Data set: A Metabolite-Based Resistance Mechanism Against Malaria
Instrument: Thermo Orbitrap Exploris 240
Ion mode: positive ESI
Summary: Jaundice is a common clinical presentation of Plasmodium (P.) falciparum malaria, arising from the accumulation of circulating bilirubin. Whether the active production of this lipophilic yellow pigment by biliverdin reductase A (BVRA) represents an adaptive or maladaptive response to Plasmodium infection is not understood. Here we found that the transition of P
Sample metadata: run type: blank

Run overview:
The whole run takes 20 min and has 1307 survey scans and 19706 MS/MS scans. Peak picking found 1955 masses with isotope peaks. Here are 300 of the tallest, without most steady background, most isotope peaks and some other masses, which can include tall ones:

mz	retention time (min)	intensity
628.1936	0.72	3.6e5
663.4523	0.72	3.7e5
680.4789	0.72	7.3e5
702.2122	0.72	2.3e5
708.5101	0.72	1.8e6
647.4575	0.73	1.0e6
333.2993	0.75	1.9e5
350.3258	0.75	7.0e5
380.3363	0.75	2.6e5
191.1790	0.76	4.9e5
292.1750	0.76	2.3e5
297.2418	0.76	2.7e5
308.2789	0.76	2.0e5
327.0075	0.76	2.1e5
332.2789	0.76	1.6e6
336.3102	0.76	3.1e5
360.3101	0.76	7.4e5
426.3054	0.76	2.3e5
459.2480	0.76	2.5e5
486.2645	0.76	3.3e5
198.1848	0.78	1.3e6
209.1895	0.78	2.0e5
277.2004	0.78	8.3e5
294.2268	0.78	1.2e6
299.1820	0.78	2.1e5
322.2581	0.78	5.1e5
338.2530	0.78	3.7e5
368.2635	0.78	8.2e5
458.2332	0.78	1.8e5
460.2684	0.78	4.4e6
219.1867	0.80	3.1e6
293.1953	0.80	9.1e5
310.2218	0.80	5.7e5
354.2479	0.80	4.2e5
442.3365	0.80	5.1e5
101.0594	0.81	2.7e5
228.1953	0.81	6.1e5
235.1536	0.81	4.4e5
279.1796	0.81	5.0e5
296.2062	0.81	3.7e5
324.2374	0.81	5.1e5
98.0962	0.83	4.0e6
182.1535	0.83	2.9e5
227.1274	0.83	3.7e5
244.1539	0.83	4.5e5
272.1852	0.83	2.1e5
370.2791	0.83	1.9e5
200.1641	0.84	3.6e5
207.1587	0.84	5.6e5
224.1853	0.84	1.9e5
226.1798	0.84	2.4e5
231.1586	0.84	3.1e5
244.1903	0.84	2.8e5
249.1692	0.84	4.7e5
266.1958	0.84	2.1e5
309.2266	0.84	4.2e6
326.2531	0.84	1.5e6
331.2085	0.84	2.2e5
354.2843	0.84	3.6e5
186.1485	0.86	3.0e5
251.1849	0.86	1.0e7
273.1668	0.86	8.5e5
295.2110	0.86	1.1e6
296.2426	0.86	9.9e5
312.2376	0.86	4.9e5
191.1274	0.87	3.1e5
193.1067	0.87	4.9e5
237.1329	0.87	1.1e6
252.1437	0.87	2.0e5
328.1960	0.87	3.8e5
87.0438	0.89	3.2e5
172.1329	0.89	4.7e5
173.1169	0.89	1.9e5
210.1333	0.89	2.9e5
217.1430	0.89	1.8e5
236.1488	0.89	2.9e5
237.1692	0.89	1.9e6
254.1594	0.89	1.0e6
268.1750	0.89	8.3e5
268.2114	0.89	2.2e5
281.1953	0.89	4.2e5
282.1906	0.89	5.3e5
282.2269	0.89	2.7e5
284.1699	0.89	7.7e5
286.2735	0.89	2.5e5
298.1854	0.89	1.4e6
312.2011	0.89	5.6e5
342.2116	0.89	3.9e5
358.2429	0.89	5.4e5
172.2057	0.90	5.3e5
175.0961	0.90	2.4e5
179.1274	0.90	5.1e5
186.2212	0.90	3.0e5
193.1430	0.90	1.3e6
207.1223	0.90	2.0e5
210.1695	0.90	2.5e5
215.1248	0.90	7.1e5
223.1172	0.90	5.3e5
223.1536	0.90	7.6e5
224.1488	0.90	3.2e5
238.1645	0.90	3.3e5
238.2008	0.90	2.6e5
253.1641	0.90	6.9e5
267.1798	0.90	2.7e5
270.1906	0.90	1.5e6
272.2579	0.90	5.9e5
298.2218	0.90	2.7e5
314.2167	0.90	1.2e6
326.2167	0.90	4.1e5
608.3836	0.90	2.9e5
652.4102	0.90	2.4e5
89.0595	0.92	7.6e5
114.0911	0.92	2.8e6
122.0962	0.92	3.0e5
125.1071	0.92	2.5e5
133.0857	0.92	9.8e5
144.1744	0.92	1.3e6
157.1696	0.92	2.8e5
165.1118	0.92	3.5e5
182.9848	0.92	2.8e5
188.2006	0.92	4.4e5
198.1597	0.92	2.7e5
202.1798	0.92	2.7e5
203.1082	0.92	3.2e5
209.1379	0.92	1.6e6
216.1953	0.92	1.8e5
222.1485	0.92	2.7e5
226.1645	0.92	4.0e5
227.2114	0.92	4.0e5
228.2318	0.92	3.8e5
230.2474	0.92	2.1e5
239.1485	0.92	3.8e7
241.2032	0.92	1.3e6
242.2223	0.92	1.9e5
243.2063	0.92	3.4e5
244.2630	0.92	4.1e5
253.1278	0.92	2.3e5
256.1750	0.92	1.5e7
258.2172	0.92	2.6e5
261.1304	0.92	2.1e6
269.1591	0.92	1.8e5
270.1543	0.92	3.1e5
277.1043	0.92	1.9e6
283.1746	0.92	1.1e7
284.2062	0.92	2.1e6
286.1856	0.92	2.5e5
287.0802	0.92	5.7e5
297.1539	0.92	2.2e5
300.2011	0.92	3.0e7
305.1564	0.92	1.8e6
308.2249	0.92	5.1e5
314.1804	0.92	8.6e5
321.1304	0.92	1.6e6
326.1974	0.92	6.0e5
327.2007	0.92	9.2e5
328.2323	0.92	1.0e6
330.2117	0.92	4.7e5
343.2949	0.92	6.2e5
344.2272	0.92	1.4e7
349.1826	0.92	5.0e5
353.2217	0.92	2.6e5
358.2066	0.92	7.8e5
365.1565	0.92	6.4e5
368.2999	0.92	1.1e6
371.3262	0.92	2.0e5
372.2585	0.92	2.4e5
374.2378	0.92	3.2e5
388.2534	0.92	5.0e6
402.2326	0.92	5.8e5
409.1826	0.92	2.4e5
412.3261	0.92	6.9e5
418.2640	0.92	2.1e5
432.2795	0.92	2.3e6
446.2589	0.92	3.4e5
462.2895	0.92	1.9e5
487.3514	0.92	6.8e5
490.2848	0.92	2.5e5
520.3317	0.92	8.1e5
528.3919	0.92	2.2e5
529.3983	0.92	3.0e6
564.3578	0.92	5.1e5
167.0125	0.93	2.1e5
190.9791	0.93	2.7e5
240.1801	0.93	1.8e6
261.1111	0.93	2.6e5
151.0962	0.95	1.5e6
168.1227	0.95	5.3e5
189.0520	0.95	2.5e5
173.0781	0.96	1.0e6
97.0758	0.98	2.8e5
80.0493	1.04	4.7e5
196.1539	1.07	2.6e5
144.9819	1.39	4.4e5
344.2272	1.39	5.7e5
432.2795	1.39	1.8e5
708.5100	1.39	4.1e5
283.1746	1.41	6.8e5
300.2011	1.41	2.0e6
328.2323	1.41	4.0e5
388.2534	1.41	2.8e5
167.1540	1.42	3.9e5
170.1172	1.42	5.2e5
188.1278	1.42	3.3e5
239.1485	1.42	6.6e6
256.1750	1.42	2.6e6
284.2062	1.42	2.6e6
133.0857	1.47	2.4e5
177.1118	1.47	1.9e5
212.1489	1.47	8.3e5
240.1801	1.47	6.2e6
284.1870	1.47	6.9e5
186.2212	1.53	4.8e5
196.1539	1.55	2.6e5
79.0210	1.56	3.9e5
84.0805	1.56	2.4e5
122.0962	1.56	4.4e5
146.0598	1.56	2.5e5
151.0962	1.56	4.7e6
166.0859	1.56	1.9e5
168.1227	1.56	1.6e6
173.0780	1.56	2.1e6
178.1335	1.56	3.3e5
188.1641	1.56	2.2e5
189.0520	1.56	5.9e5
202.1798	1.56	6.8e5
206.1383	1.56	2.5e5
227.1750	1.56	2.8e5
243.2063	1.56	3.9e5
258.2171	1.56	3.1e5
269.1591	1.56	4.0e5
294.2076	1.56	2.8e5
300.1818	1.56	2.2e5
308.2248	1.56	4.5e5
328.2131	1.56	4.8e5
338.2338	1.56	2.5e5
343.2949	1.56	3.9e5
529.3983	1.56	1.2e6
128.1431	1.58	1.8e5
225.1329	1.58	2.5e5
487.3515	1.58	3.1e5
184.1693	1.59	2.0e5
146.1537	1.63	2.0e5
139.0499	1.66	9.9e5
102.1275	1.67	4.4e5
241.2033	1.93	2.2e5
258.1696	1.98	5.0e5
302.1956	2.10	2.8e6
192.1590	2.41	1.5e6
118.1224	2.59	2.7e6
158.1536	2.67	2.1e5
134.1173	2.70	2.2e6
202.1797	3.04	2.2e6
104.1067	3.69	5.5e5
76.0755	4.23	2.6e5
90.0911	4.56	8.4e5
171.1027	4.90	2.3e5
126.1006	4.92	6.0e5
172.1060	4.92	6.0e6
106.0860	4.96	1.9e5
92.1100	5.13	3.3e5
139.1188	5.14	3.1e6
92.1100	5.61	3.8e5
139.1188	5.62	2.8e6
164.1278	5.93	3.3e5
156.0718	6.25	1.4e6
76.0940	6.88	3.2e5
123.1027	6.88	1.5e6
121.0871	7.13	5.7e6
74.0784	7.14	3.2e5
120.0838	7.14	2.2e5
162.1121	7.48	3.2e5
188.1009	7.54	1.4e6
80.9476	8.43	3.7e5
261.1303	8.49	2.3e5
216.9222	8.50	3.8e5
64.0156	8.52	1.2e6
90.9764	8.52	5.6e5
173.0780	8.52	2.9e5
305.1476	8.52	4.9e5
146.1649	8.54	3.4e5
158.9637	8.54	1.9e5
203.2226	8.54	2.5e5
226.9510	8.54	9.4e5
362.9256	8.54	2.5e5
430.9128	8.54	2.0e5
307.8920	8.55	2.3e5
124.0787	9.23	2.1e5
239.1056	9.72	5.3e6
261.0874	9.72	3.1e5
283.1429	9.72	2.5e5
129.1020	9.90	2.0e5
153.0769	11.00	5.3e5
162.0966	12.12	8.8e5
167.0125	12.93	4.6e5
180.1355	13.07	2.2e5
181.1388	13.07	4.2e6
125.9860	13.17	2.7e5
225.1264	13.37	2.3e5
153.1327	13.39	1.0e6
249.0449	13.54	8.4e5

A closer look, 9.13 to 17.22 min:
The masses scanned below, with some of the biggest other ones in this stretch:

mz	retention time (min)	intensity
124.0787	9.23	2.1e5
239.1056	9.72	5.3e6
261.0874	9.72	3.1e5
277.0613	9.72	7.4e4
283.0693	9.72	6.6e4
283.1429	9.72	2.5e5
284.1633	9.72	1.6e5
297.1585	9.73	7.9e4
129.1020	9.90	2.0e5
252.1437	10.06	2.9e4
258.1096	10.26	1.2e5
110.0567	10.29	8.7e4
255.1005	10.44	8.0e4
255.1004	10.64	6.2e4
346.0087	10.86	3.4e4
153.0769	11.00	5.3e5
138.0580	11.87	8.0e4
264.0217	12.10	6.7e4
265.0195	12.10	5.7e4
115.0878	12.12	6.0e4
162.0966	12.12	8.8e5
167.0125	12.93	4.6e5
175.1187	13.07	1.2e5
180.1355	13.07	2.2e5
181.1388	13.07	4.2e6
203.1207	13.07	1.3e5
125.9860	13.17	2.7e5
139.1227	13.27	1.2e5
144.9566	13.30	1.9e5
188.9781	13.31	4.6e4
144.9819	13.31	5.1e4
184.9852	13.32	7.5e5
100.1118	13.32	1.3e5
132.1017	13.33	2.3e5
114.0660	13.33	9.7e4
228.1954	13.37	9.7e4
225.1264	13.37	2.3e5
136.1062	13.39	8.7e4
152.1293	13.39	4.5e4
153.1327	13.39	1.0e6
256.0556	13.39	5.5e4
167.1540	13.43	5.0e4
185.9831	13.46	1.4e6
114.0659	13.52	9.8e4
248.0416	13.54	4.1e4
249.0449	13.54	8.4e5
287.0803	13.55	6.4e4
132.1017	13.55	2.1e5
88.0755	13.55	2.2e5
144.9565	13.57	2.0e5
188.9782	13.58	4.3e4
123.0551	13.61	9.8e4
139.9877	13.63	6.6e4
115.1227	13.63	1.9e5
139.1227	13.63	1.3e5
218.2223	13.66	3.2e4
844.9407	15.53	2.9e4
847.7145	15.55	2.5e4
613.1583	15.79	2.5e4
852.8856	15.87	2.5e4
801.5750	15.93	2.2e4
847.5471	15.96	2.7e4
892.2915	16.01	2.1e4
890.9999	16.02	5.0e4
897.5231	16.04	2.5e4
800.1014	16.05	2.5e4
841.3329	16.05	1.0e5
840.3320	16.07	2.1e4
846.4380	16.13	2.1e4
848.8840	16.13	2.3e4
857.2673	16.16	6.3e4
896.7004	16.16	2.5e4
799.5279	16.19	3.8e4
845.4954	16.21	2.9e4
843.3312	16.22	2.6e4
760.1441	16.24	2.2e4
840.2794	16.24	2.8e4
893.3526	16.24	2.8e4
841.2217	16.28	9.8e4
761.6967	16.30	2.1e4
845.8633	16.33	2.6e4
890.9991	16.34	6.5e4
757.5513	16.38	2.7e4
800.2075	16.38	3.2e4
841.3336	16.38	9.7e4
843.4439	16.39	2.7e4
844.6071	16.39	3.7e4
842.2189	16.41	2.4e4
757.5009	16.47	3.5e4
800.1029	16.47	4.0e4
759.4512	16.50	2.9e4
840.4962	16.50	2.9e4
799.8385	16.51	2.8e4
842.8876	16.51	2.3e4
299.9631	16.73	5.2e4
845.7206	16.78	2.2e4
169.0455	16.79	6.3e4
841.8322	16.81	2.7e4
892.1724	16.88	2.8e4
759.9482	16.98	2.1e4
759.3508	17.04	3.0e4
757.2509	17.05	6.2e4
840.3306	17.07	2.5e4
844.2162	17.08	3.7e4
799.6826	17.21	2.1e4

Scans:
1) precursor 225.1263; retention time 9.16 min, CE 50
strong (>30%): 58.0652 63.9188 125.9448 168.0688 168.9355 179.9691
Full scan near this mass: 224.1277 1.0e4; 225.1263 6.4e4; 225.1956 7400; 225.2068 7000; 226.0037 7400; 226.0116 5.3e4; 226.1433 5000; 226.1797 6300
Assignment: The ion is C8H21N2O3S+. A better scan would help confirm this. Some main peaks are unassigned, so the spectrum may be mixed.

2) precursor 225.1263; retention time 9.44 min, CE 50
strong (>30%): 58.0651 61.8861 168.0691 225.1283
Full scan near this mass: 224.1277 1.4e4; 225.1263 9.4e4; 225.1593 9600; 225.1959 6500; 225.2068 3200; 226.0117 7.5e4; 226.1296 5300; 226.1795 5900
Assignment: Tentative composition C8H21N2O3S+.
Peaks:
58.0651 C3H8N+ (loss of C5H13NO3S)
168.0691 C5H14NO3S+ (loss of C3H7N)
225.1283 precursor

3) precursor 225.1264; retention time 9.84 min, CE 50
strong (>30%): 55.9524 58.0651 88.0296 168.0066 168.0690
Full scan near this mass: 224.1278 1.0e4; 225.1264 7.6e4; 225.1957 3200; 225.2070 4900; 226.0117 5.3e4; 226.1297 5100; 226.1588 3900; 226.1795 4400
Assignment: The ion is C8H21N2O3S+. A better scan would help confirm this.
Peaks:
58.0651 C3H8N+ (loss of C5H13NO3S)
168.0690 C5H14NO3S+ (loss of C3H7N)

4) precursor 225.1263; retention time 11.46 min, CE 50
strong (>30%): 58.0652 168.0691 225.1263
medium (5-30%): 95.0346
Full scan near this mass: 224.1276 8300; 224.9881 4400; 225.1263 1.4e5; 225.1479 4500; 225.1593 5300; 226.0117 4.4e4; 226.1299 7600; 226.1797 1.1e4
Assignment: Tentative composition C8H21N2O3S+.
Peaks:
58.0652 C3H8N+ (loss of C5H13NO3S)
168.0691 C5H14NO3S+ (loss of C3H7N)
225.1263 precursor

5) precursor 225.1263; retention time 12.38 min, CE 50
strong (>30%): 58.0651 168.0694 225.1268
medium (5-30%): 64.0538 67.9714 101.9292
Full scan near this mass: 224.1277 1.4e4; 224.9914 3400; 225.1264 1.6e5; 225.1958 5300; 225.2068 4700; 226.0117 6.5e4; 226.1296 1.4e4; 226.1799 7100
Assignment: Tentative composition C8H21N2O3S+.
Peaks:
58.0651 C3H8N+ (loss of C5H13NO3S)
67.9714 C3S+•
168.0694 C5H14NO3S+ (loss of C3H7N)
225.1268 precursor

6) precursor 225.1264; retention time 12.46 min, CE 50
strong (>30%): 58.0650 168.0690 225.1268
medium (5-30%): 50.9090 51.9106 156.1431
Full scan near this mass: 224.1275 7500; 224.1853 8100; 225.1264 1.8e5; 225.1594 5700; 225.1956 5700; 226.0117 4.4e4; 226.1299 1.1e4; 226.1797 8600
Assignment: Tentative composition C8H21N2O3S+.
Peaks:
58.0650 C3H8N+ (loss of C5H13NO3S)
168.0690 C5H14NO3S+ (loss of C3H7N)
225.1268 precursor

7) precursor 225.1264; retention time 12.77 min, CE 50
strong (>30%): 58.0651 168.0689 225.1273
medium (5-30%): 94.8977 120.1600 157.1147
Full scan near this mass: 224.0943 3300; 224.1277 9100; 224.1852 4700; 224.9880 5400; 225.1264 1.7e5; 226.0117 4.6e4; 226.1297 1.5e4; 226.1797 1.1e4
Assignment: The ion is C8H21N2O3S+. A better scan would help confirm this.
Peaks:
58.0651 C3H8N+ (loss of C5H13NO3S)
168.0689 C5H14NO3S+ (loss of C3H7N)
225.1273 precursor

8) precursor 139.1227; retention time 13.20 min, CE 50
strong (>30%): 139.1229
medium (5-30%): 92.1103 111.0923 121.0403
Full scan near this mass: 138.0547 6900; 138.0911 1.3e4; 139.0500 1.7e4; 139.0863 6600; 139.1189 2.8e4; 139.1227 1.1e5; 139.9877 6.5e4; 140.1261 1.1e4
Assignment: The ion is C8H15N2+. A better scan would help confirm this.

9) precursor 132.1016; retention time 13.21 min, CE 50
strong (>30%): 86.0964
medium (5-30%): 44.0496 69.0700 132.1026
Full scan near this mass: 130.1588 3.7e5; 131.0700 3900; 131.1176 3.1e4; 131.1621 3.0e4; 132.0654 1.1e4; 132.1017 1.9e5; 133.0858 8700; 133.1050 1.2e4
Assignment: Likely Leucine, CC(C)CC(N)C(=O)O or a close isomer (C6H13NO2, [M+H]+). Class: Carboxylic acids and derivatives.
Peaks:
44.0496 C2H6N+ (loss of C4H8O2)
69.0700 C5H9+ (loss of CH5NO2)
86.0964 C5H12N+ (loss of CH2O2)
132.1026 precursor

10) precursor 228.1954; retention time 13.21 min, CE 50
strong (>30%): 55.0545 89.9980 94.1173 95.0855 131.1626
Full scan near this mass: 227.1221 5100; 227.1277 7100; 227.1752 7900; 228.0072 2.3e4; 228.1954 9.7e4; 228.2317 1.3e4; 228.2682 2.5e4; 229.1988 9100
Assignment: Tentative composition C13H26NO2+.

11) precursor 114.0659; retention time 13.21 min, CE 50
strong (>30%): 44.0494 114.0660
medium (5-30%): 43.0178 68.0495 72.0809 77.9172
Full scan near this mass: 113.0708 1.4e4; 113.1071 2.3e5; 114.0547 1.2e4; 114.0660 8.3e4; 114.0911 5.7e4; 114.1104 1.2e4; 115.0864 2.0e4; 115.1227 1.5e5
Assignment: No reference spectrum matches. Tentative formulas, best first: C4H8N3O+, score 0.55. The first would be C4H7N3O as [M+H]+. Under C4H8N3O+: fragments: 44.0494 C2H6N+, 43.0178 C2H3O+. The spectrum may be mixed.

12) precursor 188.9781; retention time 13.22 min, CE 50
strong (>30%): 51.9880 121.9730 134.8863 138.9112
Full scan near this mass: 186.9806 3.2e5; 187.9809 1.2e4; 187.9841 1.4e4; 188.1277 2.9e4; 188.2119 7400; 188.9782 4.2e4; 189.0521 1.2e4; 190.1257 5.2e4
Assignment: Likely inorganic or metal-containing ion.

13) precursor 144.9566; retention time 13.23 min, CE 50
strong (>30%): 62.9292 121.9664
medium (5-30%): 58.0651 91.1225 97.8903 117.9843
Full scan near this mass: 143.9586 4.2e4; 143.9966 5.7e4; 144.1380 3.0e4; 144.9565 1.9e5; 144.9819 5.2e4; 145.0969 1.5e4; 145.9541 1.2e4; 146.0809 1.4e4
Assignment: Likely inorganic or metal-containing ion. A better scan would help confirm this.

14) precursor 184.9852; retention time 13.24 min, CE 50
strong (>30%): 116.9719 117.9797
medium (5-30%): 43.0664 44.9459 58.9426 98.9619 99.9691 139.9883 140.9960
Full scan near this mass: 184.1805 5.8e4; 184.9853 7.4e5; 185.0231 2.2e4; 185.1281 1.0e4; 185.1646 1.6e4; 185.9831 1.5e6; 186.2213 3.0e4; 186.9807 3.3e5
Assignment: Likely inorganic or metal-containing ion.

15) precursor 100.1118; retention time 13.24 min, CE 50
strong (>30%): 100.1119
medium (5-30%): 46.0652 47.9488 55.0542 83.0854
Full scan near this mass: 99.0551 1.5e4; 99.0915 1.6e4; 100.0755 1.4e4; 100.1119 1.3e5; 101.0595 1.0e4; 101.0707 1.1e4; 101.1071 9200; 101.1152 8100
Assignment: Likely formula C6H13N ([M+H]+, ion C6H14N+).
Chance of each structure for C6H13N [M+H]+:
Cyclohexylamine, NC1CCCCC1: 26%
2,2,3-trimethylcyclopropan-1-amine, CC1C(N)C1(C)C: 5%
1,2-dimethylcyclobutan-1-amine, CC1CCC1(C)N: 4%
other: 65%
Peaks:
46.0652 C2H8N+ (loss of C4H6)
55.0542 C4H7+ (loss of C2H7N)
83.0854 C6H11+ (loss of NH3)
100.1119 precursor

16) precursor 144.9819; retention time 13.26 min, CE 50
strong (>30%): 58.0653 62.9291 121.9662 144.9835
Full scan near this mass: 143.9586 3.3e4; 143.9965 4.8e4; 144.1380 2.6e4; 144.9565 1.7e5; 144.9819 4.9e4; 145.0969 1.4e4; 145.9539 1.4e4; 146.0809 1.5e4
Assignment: Likely inorganic or metal-containing ion. A better scan would help confirm this. The spectrum may be mixed.

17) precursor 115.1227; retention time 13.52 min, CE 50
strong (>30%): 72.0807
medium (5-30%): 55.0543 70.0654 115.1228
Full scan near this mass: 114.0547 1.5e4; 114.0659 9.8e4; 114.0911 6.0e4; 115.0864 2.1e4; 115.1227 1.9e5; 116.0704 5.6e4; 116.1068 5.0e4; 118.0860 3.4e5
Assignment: Likely formula C6H14N2 ([M+H]+, ion C6H15N2+).
Chance of each structure for C6H14N2 [M+H]+:
2,4,5-trimethylimidazolidine, CC1NC(C)C(C)N1: 5%
2-methyl-1,3-diazepane, CC1NCCCCN1: 4%
N'-ethenylbutane-1,4-diamine, C=CNCCCCN: 4%
2-(aziridin-1-yl)-2-methylpropan-1-amine, CC(C)(CN)N1CC1: 3%
other: 84%
Peaks:
55.0543 C4H7+ (loss of C2H8N2)
70.0654 C4H8N+ (loss of C2H7N)
72.0807 C4H10N+ (loss of C2H5N)
115.1228 precursor

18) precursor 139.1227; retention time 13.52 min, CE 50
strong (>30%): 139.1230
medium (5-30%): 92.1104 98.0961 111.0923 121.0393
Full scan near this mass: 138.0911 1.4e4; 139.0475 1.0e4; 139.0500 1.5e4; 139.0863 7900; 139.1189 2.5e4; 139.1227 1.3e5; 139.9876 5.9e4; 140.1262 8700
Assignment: The ion is C8H15N2+.

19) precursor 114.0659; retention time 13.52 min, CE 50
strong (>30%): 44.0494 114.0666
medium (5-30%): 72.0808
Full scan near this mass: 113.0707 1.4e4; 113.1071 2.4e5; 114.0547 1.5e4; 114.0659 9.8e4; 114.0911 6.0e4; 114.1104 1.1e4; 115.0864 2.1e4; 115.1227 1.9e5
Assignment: Likely Creatinine, CN1CC(=O)NC1=N (C4H7N3O, [M+H]+). Class: Carboxylic acids and derivatives.
Chance of each structure for C4H7N3O [M+H]+:
Creatinine, CN1CC(=O)NC1=N: 86%
other: 14%
Peaks:
44.0494 C2H6N+ (loss of C2H2N2O)
114.0666 precursor

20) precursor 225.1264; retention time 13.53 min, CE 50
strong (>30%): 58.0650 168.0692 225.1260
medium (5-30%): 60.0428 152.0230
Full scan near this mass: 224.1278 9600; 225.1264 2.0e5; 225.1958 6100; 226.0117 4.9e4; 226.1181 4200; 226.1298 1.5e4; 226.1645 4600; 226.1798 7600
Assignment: Tentative composition C8H21N2O3S+.
Peaks:
58.0650 C3H8N+ (loss of C5H13NO3S)
168.0692 C5H14NO3S+ (loss of C3H7N)
225.1260 precursor

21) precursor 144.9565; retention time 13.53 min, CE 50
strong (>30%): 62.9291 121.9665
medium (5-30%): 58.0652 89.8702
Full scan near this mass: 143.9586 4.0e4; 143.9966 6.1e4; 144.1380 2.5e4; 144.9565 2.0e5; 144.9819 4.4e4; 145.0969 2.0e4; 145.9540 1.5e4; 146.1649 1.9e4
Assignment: Likely inorganic or metal-containing ion.

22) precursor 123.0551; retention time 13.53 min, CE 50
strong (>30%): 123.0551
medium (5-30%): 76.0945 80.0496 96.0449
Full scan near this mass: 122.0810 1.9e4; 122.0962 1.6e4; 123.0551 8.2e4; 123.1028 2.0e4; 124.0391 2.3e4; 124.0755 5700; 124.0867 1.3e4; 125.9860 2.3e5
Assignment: Likely formula C6H6N2O ([M+H]+, ion C6H7N2O+).
Chance of each structure for C6H6N2O [M+H]+:
Nicotinamide, NC(=O)c1cccnc1: 32%
Isonicotinamide, NC(=O)c1ccncc1: 10%
other: 58%
Peaks:
80.0496 C5H6N+ (loss of HNCO)
96.0449 C5H6NO+ (loss of HCN)
123.0551 precursor

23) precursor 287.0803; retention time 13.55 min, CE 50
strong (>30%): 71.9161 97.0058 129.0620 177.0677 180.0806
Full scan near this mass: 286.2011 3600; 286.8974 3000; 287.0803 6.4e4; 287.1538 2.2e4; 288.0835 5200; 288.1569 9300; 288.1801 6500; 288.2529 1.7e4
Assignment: Tentative composition C9H21O6P2+. A better scan would help confirm this. Some main peaks are unassigned, so the spectrum may be mixed.

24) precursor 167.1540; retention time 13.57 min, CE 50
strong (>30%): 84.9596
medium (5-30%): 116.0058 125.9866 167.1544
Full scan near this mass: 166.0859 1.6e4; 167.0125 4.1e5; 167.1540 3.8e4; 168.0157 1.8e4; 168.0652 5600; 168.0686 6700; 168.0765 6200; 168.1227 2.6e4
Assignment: Likely inorganic or metal-containing ion. A better scan would help confirm this. The spectrum may be mixed.

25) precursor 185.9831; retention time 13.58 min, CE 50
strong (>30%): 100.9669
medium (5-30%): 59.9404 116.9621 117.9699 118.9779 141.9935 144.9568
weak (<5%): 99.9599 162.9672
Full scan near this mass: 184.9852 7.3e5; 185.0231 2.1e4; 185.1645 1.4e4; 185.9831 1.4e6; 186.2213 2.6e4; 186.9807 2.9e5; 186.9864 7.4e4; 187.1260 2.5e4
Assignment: Likely inorganic or metal-containing ion.

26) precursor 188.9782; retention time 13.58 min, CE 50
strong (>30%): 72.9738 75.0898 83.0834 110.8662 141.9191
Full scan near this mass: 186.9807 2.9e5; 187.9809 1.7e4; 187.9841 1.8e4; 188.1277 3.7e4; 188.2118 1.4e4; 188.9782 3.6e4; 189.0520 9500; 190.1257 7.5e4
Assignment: Likely inorganic or metal-containing ion.

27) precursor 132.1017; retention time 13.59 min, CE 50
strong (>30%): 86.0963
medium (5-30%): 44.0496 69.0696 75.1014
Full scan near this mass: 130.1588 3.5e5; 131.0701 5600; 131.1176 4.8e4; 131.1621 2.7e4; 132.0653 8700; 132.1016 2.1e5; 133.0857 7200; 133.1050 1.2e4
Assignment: Likely Leucine, CC(C)CC(N)C(=O)O or a close isomer (C6H13NO2, [M+H]+). Class: Carboxylic acids and derivatives.
Peaks:
44.0496 C2H6N+ (loss of C4H8O2)
69.0696 C5H9+ (loss of CH5NO2)
86.0963 C5H12N+ (loss of CH2O2)

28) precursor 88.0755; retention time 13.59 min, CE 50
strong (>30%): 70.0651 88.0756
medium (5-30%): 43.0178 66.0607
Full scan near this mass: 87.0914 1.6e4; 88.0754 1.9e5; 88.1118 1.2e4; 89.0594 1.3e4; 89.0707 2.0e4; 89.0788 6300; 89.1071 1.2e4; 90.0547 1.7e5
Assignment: Likely formula C4H9NO ([M+H]+, ion C4H10NO+).
Chance of each structure for C4H9NO [M+H]+:
2-(1-Aziridinyl)ethanol, OCCN1CC1: 10%
(1-methylaziridin-2-yl)methanol, CN1CC1CO: 3%
1-(methylamino)prop-2-en-1-ol, C=CC(O)NC: 3%
other: 84%
Peaks:
43.0178 C2H3O+ (loss of C2H7N)
70.0651 C4H8N+ (loss of H2O)
88.0756 precursor

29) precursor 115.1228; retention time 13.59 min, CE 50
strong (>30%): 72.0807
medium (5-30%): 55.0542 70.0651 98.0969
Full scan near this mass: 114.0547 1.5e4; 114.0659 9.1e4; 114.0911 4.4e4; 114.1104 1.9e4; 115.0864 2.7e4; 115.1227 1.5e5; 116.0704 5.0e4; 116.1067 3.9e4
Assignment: Likely formula C6H14N2 ([M+H]+, ion C6H15N2+).
Chance of each structure for C6H14N2 [M+H]+:
2,4,5-trimethylimidazolidine, CC1NC(C)C(C)N1: 5%
2-methyl-1,3-diazepane, CC1NCCCCN1: 4%
N'-ethenylbutane-1,4-diamine, C=CNCCCCN: 4%
2-(aziridin-1-yl)-2-methylpropan-1-amine, CC(C)(CN)N1CC1: 3%
other: 84%
Peaks:
55.0542 C4H7+ (loss of C2H8N2)
70.0651 C4H8N+ (loss of C2H7N)
72.0807 C4H10N+ (loss of C2H5N)
98.0969 C6H12N+ (loss of NH3)

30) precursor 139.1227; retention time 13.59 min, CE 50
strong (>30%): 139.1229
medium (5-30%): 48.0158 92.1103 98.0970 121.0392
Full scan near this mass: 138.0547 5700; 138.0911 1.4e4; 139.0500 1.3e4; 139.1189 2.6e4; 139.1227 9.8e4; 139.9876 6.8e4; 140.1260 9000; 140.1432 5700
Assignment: Tentative composition C8H15N2+.

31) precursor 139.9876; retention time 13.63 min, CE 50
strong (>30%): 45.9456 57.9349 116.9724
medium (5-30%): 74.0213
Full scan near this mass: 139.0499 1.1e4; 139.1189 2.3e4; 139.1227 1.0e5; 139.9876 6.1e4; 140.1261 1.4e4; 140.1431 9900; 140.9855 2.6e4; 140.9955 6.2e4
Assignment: Likely inorganic or metal-containing ion.

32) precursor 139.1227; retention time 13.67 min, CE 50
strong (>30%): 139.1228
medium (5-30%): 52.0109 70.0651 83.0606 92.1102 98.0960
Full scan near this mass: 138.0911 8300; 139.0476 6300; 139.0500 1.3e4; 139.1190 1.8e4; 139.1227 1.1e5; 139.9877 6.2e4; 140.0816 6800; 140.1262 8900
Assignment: The ion is C8H15N2+.

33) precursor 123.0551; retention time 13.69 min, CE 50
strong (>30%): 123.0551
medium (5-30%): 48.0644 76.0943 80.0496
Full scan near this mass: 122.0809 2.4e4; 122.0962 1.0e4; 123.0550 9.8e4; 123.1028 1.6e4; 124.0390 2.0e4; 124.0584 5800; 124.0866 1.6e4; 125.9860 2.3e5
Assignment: Likely formula C6H6N2O ([M+H]+, ion C6H7N2O+).
Chance of each structure for C6H6N2O [M+H]+:
Nicotinamide, NC(=O)c1cccnc1: 32%
Isonicotinamide, NC(=O)c1ccncc1: 10%
4H-pyrrolo[1,2-e][1,2,5]oxadiazine, C1=NOc2cccn2C1: 8%
other: 50%
Peaks:
80.0496 C5H6N+ (loss of HNCO)
123.0551 precursor

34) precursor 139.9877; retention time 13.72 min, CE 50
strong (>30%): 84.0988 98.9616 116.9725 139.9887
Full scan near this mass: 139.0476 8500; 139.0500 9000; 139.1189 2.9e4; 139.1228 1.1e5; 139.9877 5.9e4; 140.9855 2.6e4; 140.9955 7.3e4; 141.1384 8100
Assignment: Likely inorganic or metal-containing ion. A better scan would help confirm this.

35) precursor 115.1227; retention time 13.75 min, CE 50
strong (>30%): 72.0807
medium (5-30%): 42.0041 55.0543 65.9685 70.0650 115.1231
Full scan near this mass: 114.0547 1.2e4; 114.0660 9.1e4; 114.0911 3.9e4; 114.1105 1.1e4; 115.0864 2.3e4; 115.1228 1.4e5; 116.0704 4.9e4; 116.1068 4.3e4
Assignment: Likely formula C6H14N2 ([M+H]+, ion C6H15N2+).
Chance of each structure for C6H14N2 [M+H]+:
2,4,5-trimethylimidazolidine, CC1NC(C)C(C)N1: 5%
2-methyl-1,3-diazepane, CC1NCCCCN1: 4%
N'-ethenylbutane-1,4-diamine, C=CNCCCCN: 4%
2-(aziridin-1-yl)-2-methylpropan-1-amine, CC(C)(CN)N1CC1: 3%
other: 84%
Peaks:
55.0543 C4H7+ (loss of C2H8N2)
70.0650 C4H8N+ (loss of C2H7N)
72.0807 C4H10N+ (loss of C2H5N)
115.1231 precursor

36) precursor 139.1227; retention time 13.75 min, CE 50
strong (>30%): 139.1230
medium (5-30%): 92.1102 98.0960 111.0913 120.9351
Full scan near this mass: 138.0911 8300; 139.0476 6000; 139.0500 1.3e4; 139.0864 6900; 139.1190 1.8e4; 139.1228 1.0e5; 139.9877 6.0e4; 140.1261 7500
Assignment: Tentative composition C8H15N2+.

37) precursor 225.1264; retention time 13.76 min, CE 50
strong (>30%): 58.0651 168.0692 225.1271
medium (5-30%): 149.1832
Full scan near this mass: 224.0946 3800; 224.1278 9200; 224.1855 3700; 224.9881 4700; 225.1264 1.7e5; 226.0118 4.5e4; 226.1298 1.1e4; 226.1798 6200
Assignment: Tentative composition C8H21N2O3S+.
Peaks:
58.0651 C3H8N+ (loss of C5H13NO3S)
168.0692 C5H14NO3S+ (loss of C3H7N)
225.1271 precursor

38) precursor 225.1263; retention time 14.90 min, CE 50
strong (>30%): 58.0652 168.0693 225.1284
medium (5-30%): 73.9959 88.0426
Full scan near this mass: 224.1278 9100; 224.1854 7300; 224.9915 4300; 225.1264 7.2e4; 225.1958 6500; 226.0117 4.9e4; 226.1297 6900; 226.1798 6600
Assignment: Tentative composition C8H21N2O3S+.
Peaks:
58.0652 C3H8N+ (loss of C5H13NO3S)
168.0693 C5H14NO3S+ (loss of C3H7N)
225.1284 precursor

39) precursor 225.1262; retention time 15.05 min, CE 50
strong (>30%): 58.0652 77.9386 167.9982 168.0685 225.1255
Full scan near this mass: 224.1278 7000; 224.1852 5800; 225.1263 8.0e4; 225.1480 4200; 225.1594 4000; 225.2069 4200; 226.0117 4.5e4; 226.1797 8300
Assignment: Tentative composition C8H21N2O3S+.
Peaks:
58.0652 C3H8N+ (loss of C5H13NO3S)
168.0685 C5H14NO3S+ (loss of C3H7N)
225.1255 precursor

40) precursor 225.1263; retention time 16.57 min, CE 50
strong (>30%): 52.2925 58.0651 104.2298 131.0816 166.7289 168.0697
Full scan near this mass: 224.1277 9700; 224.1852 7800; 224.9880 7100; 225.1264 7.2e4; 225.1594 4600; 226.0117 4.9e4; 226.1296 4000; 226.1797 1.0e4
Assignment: Tentative composition C8H21N2O3S+.
Peaks:
58.0651 C3H8N+ (loss of C5H13NO3S)
131.0816 C5H11N2O2+
168.0697 C5H14NO3S+ (loss of C3H7N)

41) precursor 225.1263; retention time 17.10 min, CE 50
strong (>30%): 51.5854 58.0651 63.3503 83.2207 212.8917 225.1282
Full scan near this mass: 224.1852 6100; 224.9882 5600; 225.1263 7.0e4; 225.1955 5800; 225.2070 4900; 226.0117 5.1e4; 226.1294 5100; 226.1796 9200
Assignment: The ion is C8H21N2O3S+. A better scan would help confirm this. Some main peaks are unassigned, so the spectrum may be mixed.

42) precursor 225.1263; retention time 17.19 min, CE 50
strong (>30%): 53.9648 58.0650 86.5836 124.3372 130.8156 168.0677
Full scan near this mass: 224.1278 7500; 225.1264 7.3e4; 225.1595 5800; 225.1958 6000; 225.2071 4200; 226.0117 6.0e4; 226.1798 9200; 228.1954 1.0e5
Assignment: Tentative composition C8H21N2O3S+.

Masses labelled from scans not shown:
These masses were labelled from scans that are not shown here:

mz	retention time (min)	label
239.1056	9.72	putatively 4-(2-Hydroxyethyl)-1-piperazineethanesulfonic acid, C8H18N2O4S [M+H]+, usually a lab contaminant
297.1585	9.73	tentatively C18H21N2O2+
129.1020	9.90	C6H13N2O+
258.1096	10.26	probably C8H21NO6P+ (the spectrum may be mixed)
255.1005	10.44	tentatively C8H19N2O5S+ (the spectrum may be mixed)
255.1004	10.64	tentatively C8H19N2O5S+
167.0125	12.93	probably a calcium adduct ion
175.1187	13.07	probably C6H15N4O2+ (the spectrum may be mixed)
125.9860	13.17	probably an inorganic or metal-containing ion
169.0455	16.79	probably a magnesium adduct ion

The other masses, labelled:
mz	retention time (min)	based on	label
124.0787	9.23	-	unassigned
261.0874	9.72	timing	probably [M+Na]+ of the molecule that gives 239.1056 (C8H18N2O4S), usually a lab contaminant
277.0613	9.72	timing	probably [M+K]+ of the molecule that gives 239.1056 (C8H18N2O4S), usually a lab contaminant
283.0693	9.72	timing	probably [M+2Na-H]+ of the molecule that gives 239.1056 (C8H18N2O4S), usually a lab contaminant
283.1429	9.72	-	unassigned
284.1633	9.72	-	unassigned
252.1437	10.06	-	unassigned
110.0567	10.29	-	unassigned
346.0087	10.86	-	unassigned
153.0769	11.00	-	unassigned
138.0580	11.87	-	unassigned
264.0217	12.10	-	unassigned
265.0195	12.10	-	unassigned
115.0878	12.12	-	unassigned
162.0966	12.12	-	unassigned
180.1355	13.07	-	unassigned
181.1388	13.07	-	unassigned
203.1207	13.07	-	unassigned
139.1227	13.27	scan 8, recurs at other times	probably C8H15N2+ (perhaps background, or a peak's tail)
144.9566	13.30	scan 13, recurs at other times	probably an inorganic or metal-containing ion (perhaps background, or a peak's tail)
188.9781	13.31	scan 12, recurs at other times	probably an inorganic or metal-containing ion (perhaps background, or a peak's tail)
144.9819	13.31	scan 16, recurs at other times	probably an inorganic or metal-containing ion (perhaps background, or a peak's tail)
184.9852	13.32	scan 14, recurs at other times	probably an inorganic or metal-containing ion (perhaps background, or a peak's tail)
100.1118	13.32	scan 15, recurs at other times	probably C6H13N [M+H]+ (perhaps background, or a peak's tail)
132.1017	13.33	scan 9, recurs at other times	likely Leucine or an isomer, C6H13NO2 [M+H]+ (perhaps background, or a peak's tail)
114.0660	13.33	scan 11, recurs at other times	unassigned (perhaps background, or a peak's tail)
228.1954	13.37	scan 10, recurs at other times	tentatively C13H26NO2+ (perhaps background, or a peak's tail)
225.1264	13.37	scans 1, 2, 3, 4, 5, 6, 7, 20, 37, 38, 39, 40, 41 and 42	probably C8H21N2O3S+ (the spectrum may be mixed)
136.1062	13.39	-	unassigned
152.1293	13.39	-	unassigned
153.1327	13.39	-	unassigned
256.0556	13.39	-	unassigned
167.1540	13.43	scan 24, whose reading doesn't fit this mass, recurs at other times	unassigned (perhaps background, or a peak's tail)
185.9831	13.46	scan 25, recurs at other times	probably an inorganic or metal-containing ion (perhaps background, or a peak's tail)
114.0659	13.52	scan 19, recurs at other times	likely Creatinine, C4H7N3O [M+H]+ (perhaps background, or a peak's tail)
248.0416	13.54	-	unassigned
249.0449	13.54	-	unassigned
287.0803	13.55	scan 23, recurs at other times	tentatively C9H21O6P2+ (the spectrum may be mixed) (perhaps background, or a peak's tail)
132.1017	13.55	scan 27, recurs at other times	likely Leucine or an isomer, C6H13NO2 [M+H]+ (perhaps background, or a peak's tail)
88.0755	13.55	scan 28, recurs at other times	probably C4H9NO [M+H]+ (perhaps background, or a peak's tail)
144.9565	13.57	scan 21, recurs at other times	probably an inorganic or metal-containing ion (perhaps background, or a peak's tail)
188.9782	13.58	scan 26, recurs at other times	probably an inorganic or metal-containing ion (perhaps background, or a peak's tail)
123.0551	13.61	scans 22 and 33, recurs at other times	probably C6H6N2O [M+H]+ (perhaps background, or a peak's tail)
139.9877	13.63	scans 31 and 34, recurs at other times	probably an inorganic or metal-containing ion (perhaps background, or a peak's tail)
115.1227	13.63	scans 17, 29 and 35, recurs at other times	probably C6H14N2 [M+H]+ (perhaps background, or a peak's tail)
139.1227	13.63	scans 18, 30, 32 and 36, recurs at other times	probably C8H15N2+ (perhaps background, or a peak's tail)
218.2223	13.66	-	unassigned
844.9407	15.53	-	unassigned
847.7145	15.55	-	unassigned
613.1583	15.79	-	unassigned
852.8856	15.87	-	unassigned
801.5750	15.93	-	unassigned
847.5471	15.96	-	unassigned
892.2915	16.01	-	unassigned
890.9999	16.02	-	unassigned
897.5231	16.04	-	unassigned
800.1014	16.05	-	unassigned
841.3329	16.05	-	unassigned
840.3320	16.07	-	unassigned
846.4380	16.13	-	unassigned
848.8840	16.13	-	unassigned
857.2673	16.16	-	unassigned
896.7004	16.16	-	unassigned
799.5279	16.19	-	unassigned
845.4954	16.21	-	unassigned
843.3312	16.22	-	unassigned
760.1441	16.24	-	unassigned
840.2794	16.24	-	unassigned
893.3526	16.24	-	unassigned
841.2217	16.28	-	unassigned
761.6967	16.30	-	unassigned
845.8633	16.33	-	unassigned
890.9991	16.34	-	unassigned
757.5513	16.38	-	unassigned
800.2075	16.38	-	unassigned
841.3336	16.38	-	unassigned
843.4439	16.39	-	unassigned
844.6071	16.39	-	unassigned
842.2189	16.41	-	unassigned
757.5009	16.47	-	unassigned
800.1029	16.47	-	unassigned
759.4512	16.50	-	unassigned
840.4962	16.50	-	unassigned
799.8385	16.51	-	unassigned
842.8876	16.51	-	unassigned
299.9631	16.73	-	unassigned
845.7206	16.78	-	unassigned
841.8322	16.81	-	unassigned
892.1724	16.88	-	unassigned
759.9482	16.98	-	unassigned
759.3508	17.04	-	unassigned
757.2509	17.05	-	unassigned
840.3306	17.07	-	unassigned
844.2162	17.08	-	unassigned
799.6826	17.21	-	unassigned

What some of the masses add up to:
- At 9.72 min, 4 masses probably come from one molecule, putatively 4-(2-Hydroxyethyl)-1-piperazineethanesulfonic acid (C8H18N2O4S), usually a lab contaminant: 239.1056 [M+H]+, 261.0874 [M+Na]+, 277.0613 [M+K]+ and 283.0693 [M+2Na-H]+.